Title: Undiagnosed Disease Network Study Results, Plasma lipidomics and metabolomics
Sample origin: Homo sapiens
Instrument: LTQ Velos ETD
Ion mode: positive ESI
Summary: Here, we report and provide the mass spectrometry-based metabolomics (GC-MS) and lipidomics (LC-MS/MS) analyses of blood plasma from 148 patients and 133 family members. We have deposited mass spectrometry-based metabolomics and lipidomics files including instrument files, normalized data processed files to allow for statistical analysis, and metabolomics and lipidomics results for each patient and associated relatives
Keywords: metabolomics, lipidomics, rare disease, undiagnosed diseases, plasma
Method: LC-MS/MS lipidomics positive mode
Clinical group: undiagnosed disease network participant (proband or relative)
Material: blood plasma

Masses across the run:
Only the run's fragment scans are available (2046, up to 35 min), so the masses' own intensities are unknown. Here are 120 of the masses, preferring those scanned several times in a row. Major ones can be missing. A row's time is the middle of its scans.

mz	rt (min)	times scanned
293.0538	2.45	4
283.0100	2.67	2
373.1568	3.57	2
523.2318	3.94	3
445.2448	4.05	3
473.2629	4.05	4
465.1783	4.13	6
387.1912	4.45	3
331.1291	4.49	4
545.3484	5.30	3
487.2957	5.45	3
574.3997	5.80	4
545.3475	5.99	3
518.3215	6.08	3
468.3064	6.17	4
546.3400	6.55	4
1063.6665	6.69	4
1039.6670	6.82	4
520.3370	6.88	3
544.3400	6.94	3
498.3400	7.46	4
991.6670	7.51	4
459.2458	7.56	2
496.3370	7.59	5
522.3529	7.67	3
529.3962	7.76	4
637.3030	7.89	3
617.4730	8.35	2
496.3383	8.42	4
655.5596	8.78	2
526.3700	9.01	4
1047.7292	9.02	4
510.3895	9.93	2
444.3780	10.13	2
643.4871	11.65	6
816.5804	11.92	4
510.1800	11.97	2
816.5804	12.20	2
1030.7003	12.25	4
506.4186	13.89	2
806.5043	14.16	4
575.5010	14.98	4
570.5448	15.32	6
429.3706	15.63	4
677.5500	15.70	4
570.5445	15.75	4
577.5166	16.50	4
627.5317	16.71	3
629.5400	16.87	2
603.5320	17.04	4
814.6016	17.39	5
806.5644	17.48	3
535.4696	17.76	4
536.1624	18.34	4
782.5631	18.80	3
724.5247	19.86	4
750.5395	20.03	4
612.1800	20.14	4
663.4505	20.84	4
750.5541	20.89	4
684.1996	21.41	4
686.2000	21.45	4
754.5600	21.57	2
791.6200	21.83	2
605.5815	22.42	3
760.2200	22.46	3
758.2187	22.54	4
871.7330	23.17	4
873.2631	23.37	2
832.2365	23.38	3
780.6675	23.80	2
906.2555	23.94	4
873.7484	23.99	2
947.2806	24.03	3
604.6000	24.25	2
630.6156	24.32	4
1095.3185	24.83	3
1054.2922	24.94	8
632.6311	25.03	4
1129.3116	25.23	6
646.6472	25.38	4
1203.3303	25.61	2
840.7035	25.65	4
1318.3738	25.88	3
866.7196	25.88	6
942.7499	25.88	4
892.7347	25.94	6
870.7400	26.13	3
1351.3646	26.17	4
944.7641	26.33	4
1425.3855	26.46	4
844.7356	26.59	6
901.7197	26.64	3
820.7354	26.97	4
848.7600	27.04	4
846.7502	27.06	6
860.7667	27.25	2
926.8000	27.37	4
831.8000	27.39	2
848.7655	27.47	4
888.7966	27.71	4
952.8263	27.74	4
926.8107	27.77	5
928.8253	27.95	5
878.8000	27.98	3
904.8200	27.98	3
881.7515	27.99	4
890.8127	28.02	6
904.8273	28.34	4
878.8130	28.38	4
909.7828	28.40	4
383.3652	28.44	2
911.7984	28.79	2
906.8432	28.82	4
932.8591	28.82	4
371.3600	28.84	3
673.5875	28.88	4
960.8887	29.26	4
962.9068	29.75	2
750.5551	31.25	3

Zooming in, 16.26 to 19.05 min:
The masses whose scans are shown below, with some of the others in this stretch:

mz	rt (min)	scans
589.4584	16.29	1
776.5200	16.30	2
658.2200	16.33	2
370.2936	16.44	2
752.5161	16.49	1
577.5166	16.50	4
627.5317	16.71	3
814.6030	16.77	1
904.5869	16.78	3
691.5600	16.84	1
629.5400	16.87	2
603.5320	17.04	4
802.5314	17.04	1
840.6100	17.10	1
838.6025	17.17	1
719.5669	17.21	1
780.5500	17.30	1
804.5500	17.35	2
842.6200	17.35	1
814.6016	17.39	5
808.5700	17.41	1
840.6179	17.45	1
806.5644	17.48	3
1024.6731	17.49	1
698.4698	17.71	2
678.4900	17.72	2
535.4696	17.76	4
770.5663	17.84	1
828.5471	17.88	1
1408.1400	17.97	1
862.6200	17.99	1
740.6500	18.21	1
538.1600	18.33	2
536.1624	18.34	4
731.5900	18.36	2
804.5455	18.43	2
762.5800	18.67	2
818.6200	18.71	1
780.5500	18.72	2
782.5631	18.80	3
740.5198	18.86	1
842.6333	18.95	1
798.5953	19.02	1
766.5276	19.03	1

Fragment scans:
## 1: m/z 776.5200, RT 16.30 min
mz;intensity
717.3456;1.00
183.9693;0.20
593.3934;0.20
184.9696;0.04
Ion formula C42H76NNaO8P+; adduct and structure open. This scan alone may not settle the call. Some main peaks are unassigned, so the spectrum may be mixed.

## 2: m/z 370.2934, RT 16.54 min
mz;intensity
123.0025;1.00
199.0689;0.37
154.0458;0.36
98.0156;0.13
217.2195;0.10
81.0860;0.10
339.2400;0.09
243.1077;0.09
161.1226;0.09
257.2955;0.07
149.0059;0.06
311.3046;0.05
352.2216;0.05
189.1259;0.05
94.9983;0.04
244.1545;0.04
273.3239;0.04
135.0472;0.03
Tentative composition C21H40NO4+. Some main peaks are unassigned, so the spectrum may be mixed.

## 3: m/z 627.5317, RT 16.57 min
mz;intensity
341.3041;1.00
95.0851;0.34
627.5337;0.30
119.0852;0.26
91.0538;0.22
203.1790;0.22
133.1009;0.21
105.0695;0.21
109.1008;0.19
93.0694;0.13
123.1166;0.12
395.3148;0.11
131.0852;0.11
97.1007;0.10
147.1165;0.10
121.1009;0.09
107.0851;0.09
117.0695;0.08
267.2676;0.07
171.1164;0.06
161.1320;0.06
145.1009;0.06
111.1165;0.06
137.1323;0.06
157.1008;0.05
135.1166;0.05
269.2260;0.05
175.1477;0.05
Tentative composition C41H71O4+.
Peak formulas, by exact mass: 91.0538 C7H7+ | 93.0694 C7H9+ | 95.0851 C7H11+ | 97.1007 C7H13+ | 105.0695 C8H9+ | 107.0851 C8H11+ | 109.1008 C8H13+ | 111.1165 C8H15+ | 117.0695 C9H9+ | 119.0852 C9H11+ | 121.1009 C9H13+ | 123.1166 C9H15+ | 131.0852 C10H11+ | 133.1009 C10H13+ | 135.1166 C10H15+ | 137.1323 C10H17+ | 145.1009 C11H13+ | 147.1165 C11H15+ | 157.1008 C12H13+ | 161.1320 C12H17+ | 171.1164 C13H15+ | 175.1477 C13H19+ | 203.1790 C15H23+ | 267.2676 C18H35O+ | 269.2260 C20H29+ | 341.3041 C21H41O3+ | 395.3148 C24H43O4+ | 627.5337 C41H71O4+ (precursor)

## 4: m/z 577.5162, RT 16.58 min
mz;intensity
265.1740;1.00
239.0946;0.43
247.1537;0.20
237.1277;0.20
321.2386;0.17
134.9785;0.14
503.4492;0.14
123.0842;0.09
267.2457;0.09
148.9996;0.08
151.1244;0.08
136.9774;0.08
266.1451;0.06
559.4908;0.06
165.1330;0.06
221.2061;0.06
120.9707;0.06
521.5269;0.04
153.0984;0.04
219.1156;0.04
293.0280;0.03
Ion formula C37H69O4+; adduct and structure open. This scan alone may not settle the call.

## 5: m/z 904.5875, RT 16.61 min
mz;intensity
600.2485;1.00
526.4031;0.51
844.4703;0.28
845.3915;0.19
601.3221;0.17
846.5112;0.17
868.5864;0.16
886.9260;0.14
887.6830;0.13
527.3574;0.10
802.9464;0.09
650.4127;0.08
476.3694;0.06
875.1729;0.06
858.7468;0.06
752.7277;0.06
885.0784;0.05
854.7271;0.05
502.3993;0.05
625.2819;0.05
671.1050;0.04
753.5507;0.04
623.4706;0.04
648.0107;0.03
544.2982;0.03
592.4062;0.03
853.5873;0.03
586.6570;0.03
Tentative composition C47H87NO13P+. Some main peaks are unassigned, so the spectrum may be mixed.

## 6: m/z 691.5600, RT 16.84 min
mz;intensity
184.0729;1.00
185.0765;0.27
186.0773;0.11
Reads as inorganic or metal-containing ion. This scan alone may not settle the call.

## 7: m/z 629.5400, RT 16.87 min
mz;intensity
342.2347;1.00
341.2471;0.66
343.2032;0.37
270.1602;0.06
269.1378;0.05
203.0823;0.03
Tentative composition C41H71O4+. The selected precursor is its M+2 isotope peak.

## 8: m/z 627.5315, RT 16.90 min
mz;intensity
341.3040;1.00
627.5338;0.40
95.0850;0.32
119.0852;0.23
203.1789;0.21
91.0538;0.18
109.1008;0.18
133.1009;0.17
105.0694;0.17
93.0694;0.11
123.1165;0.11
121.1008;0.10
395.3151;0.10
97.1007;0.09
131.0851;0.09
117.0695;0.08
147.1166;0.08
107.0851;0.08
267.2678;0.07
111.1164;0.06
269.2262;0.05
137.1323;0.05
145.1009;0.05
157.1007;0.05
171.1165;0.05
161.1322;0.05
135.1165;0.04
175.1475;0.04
Tentative composition C41H71O4+.
Peak formulas, by exact mass: 91.0538 C7H7+ | 93.0694 C7H9+ | 95.0850 C7H11+ | 97.1007 C7H13+ | 105.0694 C8H9+ | 107.0851 C8H11+ | 109.1008 C8H13+ | 111.1164 C8H15+ | 117.0695 C9H9+ | 119.0852 C9H11+ | 121.1008 C9H13+ | 123.1165 C9H15+ | 131.0851 C10H11+ | 133.1009 C10H13+ | 135.1165 C10H15+ | 137.1323 C10H17+ | 145.1009 C11H13+ | 147.1166 C11H15+ | 157.1007 C12H13+ | 161.1322 C12H17+ | 171.1165 C13H15+ | 203.1789 C15H23+ | 267.2678 C18H35O+ | 269.2262 C20H29+ | 341.3040 C21H41O3+ | 395.3151 C24H43O4+ | 627.5338 C41H71O4+ (precursor)

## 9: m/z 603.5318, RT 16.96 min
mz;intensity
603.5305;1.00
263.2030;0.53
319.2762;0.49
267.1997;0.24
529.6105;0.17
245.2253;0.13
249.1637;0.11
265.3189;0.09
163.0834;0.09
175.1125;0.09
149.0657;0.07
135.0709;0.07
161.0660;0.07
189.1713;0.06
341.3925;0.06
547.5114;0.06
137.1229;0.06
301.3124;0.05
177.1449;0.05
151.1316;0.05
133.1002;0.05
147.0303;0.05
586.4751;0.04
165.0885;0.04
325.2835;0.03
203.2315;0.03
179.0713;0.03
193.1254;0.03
Ion formula C39H71O4+; adduct and structure open. This scan alone may not settle the call.

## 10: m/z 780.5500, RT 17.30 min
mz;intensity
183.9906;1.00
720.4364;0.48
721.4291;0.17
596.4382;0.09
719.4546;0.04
Tentative composition C44H79NO8P+. This scan alone may not settle the call.
Peak formulas, by exact mass: 183.9906 C7H5O4P+•

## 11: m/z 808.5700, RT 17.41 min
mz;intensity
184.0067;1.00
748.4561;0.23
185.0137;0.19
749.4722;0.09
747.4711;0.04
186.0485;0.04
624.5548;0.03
Tentative composition C46H81NO8P+. The selected precursor is its M+2 isotope peak.

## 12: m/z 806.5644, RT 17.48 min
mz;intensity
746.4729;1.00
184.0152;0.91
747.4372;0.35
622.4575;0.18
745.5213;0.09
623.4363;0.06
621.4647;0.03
Tentative composition C46H81NO8P+. This scan alone may not settle the call. Some main peaks are unassigned, so the spectrum may be mixed.

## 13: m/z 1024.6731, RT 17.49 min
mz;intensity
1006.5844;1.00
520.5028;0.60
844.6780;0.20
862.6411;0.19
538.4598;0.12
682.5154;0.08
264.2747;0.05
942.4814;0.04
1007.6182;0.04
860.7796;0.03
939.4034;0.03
Tentative composition C52H98NO18+. Some main peaks are unassigned, so the spectrum may be mixed.

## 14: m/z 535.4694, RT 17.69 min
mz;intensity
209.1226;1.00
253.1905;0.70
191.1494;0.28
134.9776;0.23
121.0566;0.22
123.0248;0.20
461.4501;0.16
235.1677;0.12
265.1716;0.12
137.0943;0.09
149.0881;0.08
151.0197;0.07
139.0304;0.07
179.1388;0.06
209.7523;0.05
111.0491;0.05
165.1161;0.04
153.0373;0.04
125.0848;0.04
Ion formula C34H63O4+; adduct and structure open. This scan alone may not settle the call. Some main peaks are unassigned, so the spectrum may be mixed.

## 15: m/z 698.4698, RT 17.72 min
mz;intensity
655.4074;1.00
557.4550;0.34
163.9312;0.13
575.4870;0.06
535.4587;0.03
Ion formula C36H70NNaO8P+; adduct and structure open. This scan alone may not settle the call. Some main peaks are unassigned, so the spectrum may be mixed.

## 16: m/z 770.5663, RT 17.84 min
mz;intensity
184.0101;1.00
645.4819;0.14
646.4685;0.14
Tentative composition C43H81NO8P+. This scan alone may not settle the call.

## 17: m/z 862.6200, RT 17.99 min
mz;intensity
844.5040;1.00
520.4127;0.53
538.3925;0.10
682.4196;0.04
Ion formula C46H88NO13+; adduct and structure open. This scan alone may not settle the call. Some main peaks are unassigned, so the spectrum may be mixed.

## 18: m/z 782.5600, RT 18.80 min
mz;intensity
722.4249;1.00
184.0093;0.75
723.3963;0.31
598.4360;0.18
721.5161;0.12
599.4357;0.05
Tentative composition C42H82NNaO8P+. This scan alone may not settle the call. Some main peaks are unassigned, so the spectrum may be mixed.

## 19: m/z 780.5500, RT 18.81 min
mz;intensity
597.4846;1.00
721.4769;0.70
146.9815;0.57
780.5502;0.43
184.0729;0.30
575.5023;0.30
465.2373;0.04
C42H80NNaO8P+; most likely C42H80NO8P as [M+Na]+. No structure assigned.
Peak formulas, by exact mass: 146.9815 C2H5NaO4P+ | 721.4769 C39H71NaO8P+ loss of C3H9N | 780.5502 C42H80NNaO8P+ (precursor)

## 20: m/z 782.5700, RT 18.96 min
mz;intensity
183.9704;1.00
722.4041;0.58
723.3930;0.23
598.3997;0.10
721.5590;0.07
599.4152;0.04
Tentative composition C44H81NO8P+. This scan alone may not settle the call. Some main peaks are unassigned, so the spectrum may be mixed.

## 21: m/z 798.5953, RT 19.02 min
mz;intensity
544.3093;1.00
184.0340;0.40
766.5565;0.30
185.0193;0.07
Ion formula C45H85NO8P+; adduct and structure open. This scan alone may not settle the call. Some main peaks are unassigned, so the spectrum may be mixed.

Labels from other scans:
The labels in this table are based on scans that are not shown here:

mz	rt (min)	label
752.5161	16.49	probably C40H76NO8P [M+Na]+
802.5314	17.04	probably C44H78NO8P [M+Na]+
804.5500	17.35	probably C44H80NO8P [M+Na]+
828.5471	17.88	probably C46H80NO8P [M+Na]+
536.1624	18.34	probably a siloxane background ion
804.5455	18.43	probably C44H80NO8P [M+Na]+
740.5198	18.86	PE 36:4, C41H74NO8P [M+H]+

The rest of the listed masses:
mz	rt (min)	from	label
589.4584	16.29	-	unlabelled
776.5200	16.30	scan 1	probably C42H76NNaO8P+ (the spectrum may be mixed)
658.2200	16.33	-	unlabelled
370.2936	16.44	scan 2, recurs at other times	tentatively C21H40NO4+ (the spectrum may be mixed) (perhaps background, or a peak's tail)
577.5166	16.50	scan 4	probably C37H69O4+
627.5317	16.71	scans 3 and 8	tentatively C41H71O4+
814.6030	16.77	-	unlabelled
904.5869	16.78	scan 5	tentatively C47H87NO13P+ (the spectrum may be mixed)
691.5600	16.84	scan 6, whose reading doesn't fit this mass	unlabelled
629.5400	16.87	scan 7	perhaps an isotope peak of C41H71O4+
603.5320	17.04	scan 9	probably C39H71O4+
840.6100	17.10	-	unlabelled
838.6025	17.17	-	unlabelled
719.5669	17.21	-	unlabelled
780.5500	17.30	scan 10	tentatively C44H79NO8P+
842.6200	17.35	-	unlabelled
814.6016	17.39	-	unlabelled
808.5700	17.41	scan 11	perhaps an isotope peak of C46H81NO8P+
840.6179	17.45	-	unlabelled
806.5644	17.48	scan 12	tentatively C46H81NO8P+ (the spectrum may be mixed)
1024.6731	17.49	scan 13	tentatively C52H98NO18+ (the spectrum may be mixed)
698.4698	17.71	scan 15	probably C36H70NNaO8P+ (the spectrum may be mixed)
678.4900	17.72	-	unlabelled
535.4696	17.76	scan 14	probably C34H63O4+ (the spectrum may be mixed)
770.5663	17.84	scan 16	tentatively C43H81NO8P+
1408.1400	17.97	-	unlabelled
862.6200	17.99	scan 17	probably C46H88NO13+ (the spectrum may be mixed)
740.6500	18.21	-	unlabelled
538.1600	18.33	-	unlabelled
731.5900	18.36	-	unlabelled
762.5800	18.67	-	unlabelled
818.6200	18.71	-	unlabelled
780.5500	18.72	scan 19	probably C42H80NO8P [M+Na]+
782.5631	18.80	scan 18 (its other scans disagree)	tentatively C42H82NNaO8P+ (the spectrum may be mixed)
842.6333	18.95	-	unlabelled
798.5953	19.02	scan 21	probably C45H85NO8P+ (the spectrum may be mixed)
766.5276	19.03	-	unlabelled